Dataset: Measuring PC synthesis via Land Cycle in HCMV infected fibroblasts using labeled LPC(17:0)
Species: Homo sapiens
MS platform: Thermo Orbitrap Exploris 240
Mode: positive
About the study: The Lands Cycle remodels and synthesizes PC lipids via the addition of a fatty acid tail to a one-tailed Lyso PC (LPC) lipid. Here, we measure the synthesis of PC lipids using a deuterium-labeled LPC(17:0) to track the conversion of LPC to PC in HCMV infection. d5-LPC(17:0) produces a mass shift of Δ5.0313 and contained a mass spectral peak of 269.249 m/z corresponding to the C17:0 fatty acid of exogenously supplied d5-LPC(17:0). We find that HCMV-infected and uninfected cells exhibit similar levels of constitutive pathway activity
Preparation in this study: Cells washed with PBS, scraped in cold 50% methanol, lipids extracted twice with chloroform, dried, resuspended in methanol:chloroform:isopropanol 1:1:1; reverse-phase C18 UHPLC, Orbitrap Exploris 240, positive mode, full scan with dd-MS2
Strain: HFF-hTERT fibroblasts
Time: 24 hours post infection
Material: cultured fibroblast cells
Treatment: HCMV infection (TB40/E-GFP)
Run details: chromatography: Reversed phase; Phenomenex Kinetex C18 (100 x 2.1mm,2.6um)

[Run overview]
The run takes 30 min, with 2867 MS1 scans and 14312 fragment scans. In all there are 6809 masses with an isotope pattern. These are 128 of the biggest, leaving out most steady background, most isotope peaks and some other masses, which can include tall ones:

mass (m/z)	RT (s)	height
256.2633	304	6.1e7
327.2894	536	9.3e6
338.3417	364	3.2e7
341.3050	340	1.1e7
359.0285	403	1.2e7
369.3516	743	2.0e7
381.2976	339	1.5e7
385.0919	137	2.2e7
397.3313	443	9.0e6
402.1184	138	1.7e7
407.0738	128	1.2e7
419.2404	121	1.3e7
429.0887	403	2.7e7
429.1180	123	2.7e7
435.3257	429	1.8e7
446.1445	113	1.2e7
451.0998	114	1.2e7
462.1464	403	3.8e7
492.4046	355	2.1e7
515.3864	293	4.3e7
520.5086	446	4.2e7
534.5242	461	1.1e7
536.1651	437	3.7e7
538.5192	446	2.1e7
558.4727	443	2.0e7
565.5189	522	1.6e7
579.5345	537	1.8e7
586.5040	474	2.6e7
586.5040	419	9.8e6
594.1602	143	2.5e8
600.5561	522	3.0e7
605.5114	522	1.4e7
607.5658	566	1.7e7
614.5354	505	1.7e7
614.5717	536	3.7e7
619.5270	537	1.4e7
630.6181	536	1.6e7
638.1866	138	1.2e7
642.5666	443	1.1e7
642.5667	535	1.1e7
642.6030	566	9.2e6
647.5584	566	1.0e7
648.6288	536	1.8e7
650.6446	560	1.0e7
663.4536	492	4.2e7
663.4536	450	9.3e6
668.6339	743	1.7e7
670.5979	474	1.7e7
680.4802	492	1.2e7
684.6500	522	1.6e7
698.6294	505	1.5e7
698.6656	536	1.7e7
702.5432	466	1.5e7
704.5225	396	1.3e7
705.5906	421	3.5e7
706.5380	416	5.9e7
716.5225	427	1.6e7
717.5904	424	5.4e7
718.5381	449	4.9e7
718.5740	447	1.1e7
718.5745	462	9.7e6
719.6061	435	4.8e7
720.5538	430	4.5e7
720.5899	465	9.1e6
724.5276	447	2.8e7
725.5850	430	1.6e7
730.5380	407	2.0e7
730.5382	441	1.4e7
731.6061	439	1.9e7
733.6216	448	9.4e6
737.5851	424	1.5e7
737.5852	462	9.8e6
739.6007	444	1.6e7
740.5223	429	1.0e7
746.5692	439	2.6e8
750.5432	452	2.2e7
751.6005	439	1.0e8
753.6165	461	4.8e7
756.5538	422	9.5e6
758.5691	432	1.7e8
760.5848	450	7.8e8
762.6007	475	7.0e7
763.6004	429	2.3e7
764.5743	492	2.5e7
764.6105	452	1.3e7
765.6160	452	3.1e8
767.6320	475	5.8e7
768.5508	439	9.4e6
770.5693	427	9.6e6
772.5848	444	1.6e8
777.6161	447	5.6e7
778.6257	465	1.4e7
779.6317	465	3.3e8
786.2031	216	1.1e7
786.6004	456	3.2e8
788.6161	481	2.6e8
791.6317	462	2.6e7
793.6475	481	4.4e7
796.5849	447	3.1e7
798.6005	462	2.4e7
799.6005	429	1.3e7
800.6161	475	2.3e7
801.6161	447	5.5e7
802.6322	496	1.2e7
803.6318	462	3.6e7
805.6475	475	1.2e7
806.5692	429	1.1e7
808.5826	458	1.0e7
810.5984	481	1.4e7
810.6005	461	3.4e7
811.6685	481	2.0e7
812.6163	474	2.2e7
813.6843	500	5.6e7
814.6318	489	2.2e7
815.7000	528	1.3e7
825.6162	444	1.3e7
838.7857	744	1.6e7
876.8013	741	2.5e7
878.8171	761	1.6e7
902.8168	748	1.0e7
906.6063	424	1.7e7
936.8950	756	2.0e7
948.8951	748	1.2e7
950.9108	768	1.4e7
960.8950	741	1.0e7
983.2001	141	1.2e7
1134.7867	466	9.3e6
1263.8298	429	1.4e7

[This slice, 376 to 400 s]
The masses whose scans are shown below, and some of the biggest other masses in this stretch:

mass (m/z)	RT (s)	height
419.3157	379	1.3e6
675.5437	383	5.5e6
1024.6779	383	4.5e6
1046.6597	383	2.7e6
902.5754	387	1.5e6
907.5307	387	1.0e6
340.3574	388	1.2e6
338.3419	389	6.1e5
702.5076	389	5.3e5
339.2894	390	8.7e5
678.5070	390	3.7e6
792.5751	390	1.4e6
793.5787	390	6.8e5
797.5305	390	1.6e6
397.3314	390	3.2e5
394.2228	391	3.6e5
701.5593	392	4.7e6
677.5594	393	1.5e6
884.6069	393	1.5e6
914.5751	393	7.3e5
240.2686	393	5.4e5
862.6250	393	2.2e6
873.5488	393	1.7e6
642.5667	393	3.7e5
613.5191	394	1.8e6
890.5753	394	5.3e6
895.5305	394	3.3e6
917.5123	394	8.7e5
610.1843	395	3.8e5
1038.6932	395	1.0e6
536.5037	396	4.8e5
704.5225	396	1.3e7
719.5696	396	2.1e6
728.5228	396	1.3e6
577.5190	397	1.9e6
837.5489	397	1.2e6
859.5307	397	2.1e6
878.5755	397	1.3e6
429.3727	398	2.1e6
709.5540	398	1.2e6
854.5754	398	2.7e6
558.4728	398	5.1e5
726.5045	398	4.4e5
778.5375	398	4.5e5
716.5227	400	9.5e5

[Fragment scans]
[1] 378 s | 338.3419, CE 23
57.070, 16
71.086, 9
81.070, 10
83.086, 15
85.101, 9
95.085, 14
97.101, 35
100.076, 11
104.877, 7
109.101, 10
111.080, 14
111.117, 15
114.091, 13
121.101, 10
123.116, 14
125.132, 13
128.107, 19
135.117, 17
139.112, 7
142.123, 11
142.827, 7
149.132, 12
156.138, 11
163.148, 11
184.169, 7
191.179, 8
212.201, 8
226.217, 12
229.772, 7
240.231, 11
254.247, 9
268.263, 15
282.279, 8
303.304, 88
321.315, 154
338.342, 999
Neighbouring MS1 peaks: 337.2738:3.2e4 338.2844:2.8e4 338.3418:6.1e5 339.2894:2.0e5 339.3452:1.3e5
Likely formula C22H43NO ([M+H]+, ion C22H44NO+). (p = 0.99). Likely class: Fatty Acyls.
Peak assignments:
  338.342 C22H44NO+ precursor
  321.315 C22H41O+ (loss of NH3)
  303.304 C22H39+ (loss of H2O + NH3)
  282.279 C18H36NO+ (loss of C4H8)
  268.263 C17H34NO+ (loss of C5H10)
  254.247 C16H32NO+ (loss of C6H12)
  240.231 C15H30NO+ (loss of C7H14)
  226.217 C14H28NO+
  212.201 C13H26NO+
  184.169 C11H22NO+
  163.148 C12H19+
  156.138 C9H18NO+
  149.132 C11H17+
  142.123 C8H16NO+
  139.112 C9H15O+
  135.117 C10H15+
  128.107 C7H14NO+
  125.132 C9H17+
  123.116 C9H15+
  121.101 C9H13+
  114.091 C6H12NO+
  111.117 C8H15+
  111.080 C7H11O+
  109.101 C8H13+
  100.076 C5H10NO+
  97.101 C7H13+
  95.085 C7H11+
  85.101 C6H13+
  83.086 C6H11+
  81.070 C6H9+
  71.086 C5H11+
  57.070 C4H9+

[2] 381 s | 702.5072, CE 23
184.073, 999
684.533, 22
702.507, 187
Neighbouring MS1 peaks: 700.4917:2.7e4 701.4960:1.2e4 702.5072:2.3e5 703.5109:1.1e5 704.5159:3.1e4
phosphatidylcholine; PC 30:2; C38H72NO8P; [M+H]+. Only the total of carbons and double bonds is known.
Peak assignments:
  702.507 C38H73NO8P+ precursor
  184.073 C5H15NO4P+

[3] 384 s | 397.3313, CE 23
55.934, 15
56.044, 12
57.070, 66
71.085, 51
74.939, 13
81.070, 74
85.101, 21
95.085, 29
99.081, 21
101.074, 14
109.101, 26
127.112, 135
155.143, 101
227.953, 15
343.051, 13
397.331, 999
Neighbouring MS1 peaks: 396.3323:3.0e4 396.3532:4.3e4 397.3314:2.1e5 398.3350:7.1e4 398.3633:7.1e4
The ion is C24H45O4+. Possibly formed in the source. (p = 0.99).
Peak assignments:
  397.331 C24H45O4+ precursor
  155.143 C10H19O+
  127.112 C8H15O+
  109.101 C8H13+
  99.081 C6H11O+
  95.085 C7H11+
  85.101 C6H13+
  81.070 C6H9+
  71.085 C5H11+
  57.070 C4H9+

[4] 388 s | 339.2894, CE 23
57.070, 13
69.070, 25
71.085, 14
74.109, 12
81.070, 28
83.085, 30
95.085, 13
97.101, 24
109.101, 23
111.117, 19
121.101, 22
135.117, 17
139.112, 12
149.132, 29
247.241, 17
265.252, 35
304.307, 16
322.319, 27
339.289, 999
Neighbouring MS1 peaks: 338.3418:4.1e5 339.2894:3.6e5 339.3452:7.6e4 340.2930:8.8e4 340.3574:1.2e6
The ion is C21H39O3+. (p = 1.00). Likely class: Glycerolipids.
Peak assignments:
  339.289 C21H39O3+ precursor
  265.252 C18H33O+ (loss of C3H6O2)
  247.241 C18H31+ (loss of C3H8O3)
  149.132 C11H17+
  139.112 C9H15O+
  135.117 C10H15+
  121.101 C9H13+
  111.117 C8H15+
  109.101 C8H13+
  97.101 C7H13+
  95.085 C7H11+
  83.085 C6H11+
  81.070 C6H9+
  71.085 C5H11+
  69.070 C5H9+
  57.070 C4H9+

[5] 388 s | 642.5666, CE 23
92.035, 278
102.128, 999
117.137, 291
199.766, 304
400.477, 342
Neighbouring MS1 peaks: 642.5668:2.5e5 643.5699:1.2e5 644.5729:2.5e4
Tentative composition C38H76NO6+.

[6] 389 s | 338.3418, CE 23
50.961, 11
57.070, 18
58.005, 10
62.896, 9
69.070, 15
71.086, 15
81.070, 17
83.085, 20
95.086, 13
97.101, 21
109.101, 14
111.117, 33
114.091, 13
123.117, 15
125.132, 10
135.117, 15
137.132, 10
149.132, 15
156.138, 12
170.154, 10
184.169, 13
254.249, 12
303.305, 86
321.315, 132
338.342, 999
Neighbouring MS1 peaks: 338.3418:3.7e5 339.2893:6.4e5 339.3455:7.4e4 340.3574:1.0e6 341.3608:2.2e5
Likely formula C22H43NO ([M+H]+, ion C22H44NO+). (p = 0.97). Likely class: Fatty Acyls.
Peak assignments:
  338.342 C22H44NO+ precursor
  321.315 C22H41O+ (loss of NH3)
  303.305 C22H39+ (loss of H2O + NH3)
  254.249 C16H32NO+ (loss of C6H12)
  184.169 C11H22NO+
  170.154 C10H20NO+
  156.138 C9H18NO+
  149.132 C11H17+
  137.132 C10H17+
  135.117 C10H15+
  125.132 C9H17+
  123.117 C9H15+
  114.091 C6H12NO+
  111.117 C8H15+
  109.101 C8H13+
  97.101 C7H13+
  95.086 C7H11+
  83.085 C6H11+
  81.070 C6H9+
  71.086 C5H11+
  69.070 C5H9+
  57.070 C4H9+

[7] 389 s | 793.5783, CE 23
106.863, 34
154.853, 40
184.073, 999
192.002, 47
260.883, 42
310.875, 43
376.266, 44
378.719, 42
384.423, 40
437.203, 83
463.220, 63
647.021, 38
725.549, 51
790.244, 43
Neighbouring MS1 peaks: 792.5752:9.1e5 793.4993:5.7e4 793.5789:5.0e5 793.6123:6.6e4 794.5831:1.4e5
A weak lead: PC 34:1;O2, C42H82NO10P, [M+H]+. What was isolated is the M+1 isotope of that ion. (p = 0.69)

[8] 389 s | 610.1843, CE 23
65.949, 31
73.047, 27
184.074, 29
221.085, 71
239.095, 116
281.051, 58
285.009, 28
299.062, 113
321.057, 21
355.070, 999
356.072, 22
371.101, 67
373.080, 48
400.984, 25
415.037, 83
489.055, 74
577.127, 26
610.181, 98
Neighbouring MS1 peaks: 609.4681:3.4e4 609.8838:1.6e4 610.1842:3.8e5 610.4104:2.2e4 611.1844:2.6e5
Likely siloxane background ion. (p = 0.95)

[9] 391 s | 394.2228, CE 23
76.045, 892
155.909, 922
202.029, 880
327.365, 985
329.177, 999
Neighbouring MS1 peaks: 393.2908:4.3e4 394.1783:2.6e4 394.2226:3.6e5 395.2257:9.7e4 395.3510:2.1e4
Tentative composition C21H32NO6+. This scan alone may not settle the call.

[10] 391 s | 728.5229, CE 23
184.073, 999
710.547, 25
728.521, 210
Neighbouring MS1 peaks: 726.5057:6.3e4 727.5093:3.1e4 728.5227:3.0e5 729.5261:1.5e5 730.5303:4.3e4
Lipid PC 32:3 (C40H74NO8P, [M+H]+); chains and positions are not fixed. (p = 0.97).
Peak assignments:
  728.521 C40H75NO8P+ precursor
  184.073 C5H15NO4P+

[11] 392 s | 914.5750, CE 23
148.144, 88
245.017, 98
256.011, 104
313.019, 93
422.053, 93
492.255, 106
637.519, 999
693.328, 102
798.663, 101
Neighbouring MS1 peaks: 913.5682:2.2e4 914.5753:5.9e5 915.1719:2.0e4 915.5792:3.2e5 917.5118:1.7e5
PI 39:6, C48H81O13P, [M+NH4]+; phosphatidylinositol by its class-specific fragments. Only the total of carbons and double bonds is known.
Peak assignments:
  637.519 C42H69O4+
  313.019 C12H9O10+

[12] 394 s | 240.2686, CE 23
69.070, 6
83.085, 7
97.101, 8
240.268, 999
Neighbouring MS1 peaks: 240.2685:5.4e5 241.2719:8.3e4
The ion is C16H34N+. (p = 1.00).
Peak assignments:
  240.268 C16H34N+ precursor
  97.101 C7H13+
  83.085 C6H11+
  69.070 C5H9+

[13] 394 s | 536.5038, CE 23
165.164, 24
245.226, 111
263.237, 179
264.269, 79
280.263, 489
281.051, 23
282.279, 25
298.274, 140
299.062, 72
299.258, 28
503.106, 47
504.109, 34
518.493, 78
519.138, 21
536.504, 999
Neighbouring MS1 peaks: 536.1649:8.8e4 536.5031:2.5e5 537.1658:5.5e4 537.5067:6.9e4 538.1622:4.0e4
The ion is C34H66NO3+. (p = 0.99).
Peak assignments:
  536.504 C34H66NO3+ precursor
  518.493 C34H64NO2+ (loss of H2O)
  299.258 C18H35O3+
  298.274 C18H36NO2+
  282.279 C18H36NO+
  280.263 C18H34NO+
  264.269 C18H34N+
  263.237 C18H31O+
  245.226 C18H29+
  165.164 C12H21+

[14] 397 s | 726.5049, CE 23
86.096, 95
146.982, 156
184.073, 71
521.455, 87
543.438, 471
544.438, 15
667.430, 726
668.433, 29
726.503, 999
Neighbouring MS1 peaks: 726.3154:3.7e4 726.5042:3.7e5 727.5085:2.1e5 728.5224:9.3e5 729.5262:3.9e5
Tentative composition C38H74NNaO8P+. (p = 0.87). Likely class: Glycerophospholipids.
Peak assignments:
  726.503 C38H74NNaO8P+ precursor
  667.430 C35H65NaO8P+ (loss of C3H9N)
  543.438 C33H60NaO4+
  146.982 C2H5NaO4P+
  86.096 C5H12N+

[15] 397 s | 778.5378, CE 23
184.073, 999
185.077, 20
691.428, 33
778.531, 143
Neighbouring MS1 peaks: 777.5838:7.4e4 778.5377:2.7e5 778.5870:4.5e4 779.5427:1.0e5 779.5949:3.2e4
Level 3: PC 36:6 | C44H76NO8P | [M+H]+. Sum composition; the individual chains are not resolved.
Peak assignments:
  778.531 C44H77NO8P+ precursor
  184.073 C5H15NO4P+

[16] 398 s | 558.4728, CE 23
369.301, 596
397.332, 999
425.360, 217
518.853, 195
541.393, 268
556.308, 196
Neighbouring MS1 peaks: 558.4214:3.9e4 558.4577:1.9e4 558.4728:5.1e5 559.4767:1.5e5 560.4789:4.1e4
Likely formula C32H60O6 ([M+NH4]+, ion C32H64NO6+). (p = 0.93). Likely class: Glycerolipids. This scan alone may not settle the call.
Peak assignments:
  397.332 C24H45O4+
  369.301 C22H41O4+

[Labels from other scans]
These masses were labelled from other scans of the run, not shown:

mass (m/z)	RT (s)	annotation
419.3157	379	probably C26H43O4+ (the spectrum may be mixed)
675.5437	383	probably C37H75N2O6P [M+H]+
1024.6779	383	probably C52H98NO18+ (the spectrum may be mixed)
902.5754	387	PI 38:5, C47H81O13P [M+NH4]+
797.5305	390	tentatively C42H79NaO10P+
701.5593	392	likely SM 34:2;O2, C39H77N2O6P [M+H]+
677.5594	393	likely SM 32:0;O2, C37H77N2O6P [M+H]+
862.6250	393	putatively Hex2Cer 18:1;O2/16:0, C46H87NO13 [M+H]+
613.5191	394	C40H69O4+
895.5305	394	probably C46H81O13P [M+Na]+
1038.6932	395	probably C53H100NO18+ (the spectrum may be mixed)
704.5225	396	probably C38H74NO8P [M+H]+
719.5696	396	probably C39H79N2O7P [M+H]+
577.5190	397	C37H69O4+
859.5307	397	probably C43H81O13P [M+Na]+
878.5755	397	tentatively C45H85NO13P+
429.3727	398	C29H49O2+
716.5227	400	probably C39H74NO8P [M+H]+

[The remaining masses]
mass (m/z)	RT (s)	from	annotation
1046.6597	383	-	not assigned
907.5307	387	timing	probably [M+Na]+ of the molecule that gives 902.5754 (PI 38:5)
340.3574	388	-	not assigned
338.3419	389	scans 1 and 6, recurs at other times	probably C22H43NO [M+H]+ (perhaps background, or a peak's tail)
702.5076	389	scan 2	PC 30:2, C38H72NO8P [M+H]+
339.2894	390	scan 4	C21H39O3+
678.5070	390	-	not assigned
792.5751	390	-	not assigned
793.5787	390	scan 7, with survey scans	probably an isotope peak of 792.5751
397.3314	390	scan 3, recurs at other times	C24H45O4+ (perhaps background, or a peak's tail)
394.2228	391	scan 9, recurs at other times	tentatively C21H32NO6+ (perhaps background, or a peak's tail)
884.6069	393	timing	probably [M+Na]+ of the molecule that gives 862.6250 (putatively Hex2Cer 18:1;O2/16:0)
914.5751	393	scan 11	PI 39:6, C48H81O13P [M+NH4]+
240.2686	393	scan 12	C16H34N+
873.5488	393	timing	probably [M+H]+ of the molecule that gives 895.5305 (C46H81O13P)
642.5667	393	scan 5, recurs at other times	tentatively C38H76NO6+ (perhaps background, or a peak's tail)
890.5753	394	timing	probably [M+NH4]+ of the molecule that gives 895.5305 (C46H81O13P)
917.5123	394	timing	probably [M+2Na-H]+ of the molecule that gives 895.5305 (C46H81O13P)
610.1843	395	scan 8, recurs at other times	probably a siloxane background ion (perhaps background, or a peak's tail)
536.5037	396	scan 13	C34H66NO3+
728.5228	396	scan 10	PC 32:3, C40H74NO8P [M+H]+
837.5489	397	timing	probably [M+H]+ of the molecule that gives 859.5307 (C43H81O13P)
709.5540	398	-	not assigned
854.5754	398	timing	probably [M+NH4]+ of the molecule that gives 859.5307 (C43H81O13P)
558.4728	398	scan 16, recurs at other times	probably C32H60O6 [M+NH4]+ (perhaps background, or a peak's tail)
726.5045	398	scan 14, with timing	probably [M+Na]+ of the molecule that gives 704.5225 (C38H74NO8P)
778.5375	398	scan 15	PC 36:6, C44H76NO8P [M+H]+

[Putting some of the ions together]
- At 387 s, 2 masses probably come from one molecule, PI 38:5 (C47H81O13P): 902.5754 [M+NH4]+ and 907.5307 [M+Na]+.
- At 393 s, 2 masses probably come from one molecule, putatively Hex2Cer 18:1;O2/16:0 (C46H87NO13): 862.6250 [M+H]+ and 884.6069 [M+Na]+.
- At 394 s, 4 masses probably come from one molecule, C46H81O13P: 895.5305 [M+Na]+, 873.5488 [M+H]+, 890.5753 [M+NH4]+ and 917.5123 [M+2Na-H]+.
- At 396 s, 2 masses probably come from one molecule, C38H74NO8P: 704.5225 [M+H]+ and 726.5045 [M+Na]+.
- At 397 s, 3 masses probably come from one molecule, C43H81O13P: 859.5307 [M+Na]+, 837.5489 [M+H]+ and 854.5754 [M+NH4]+.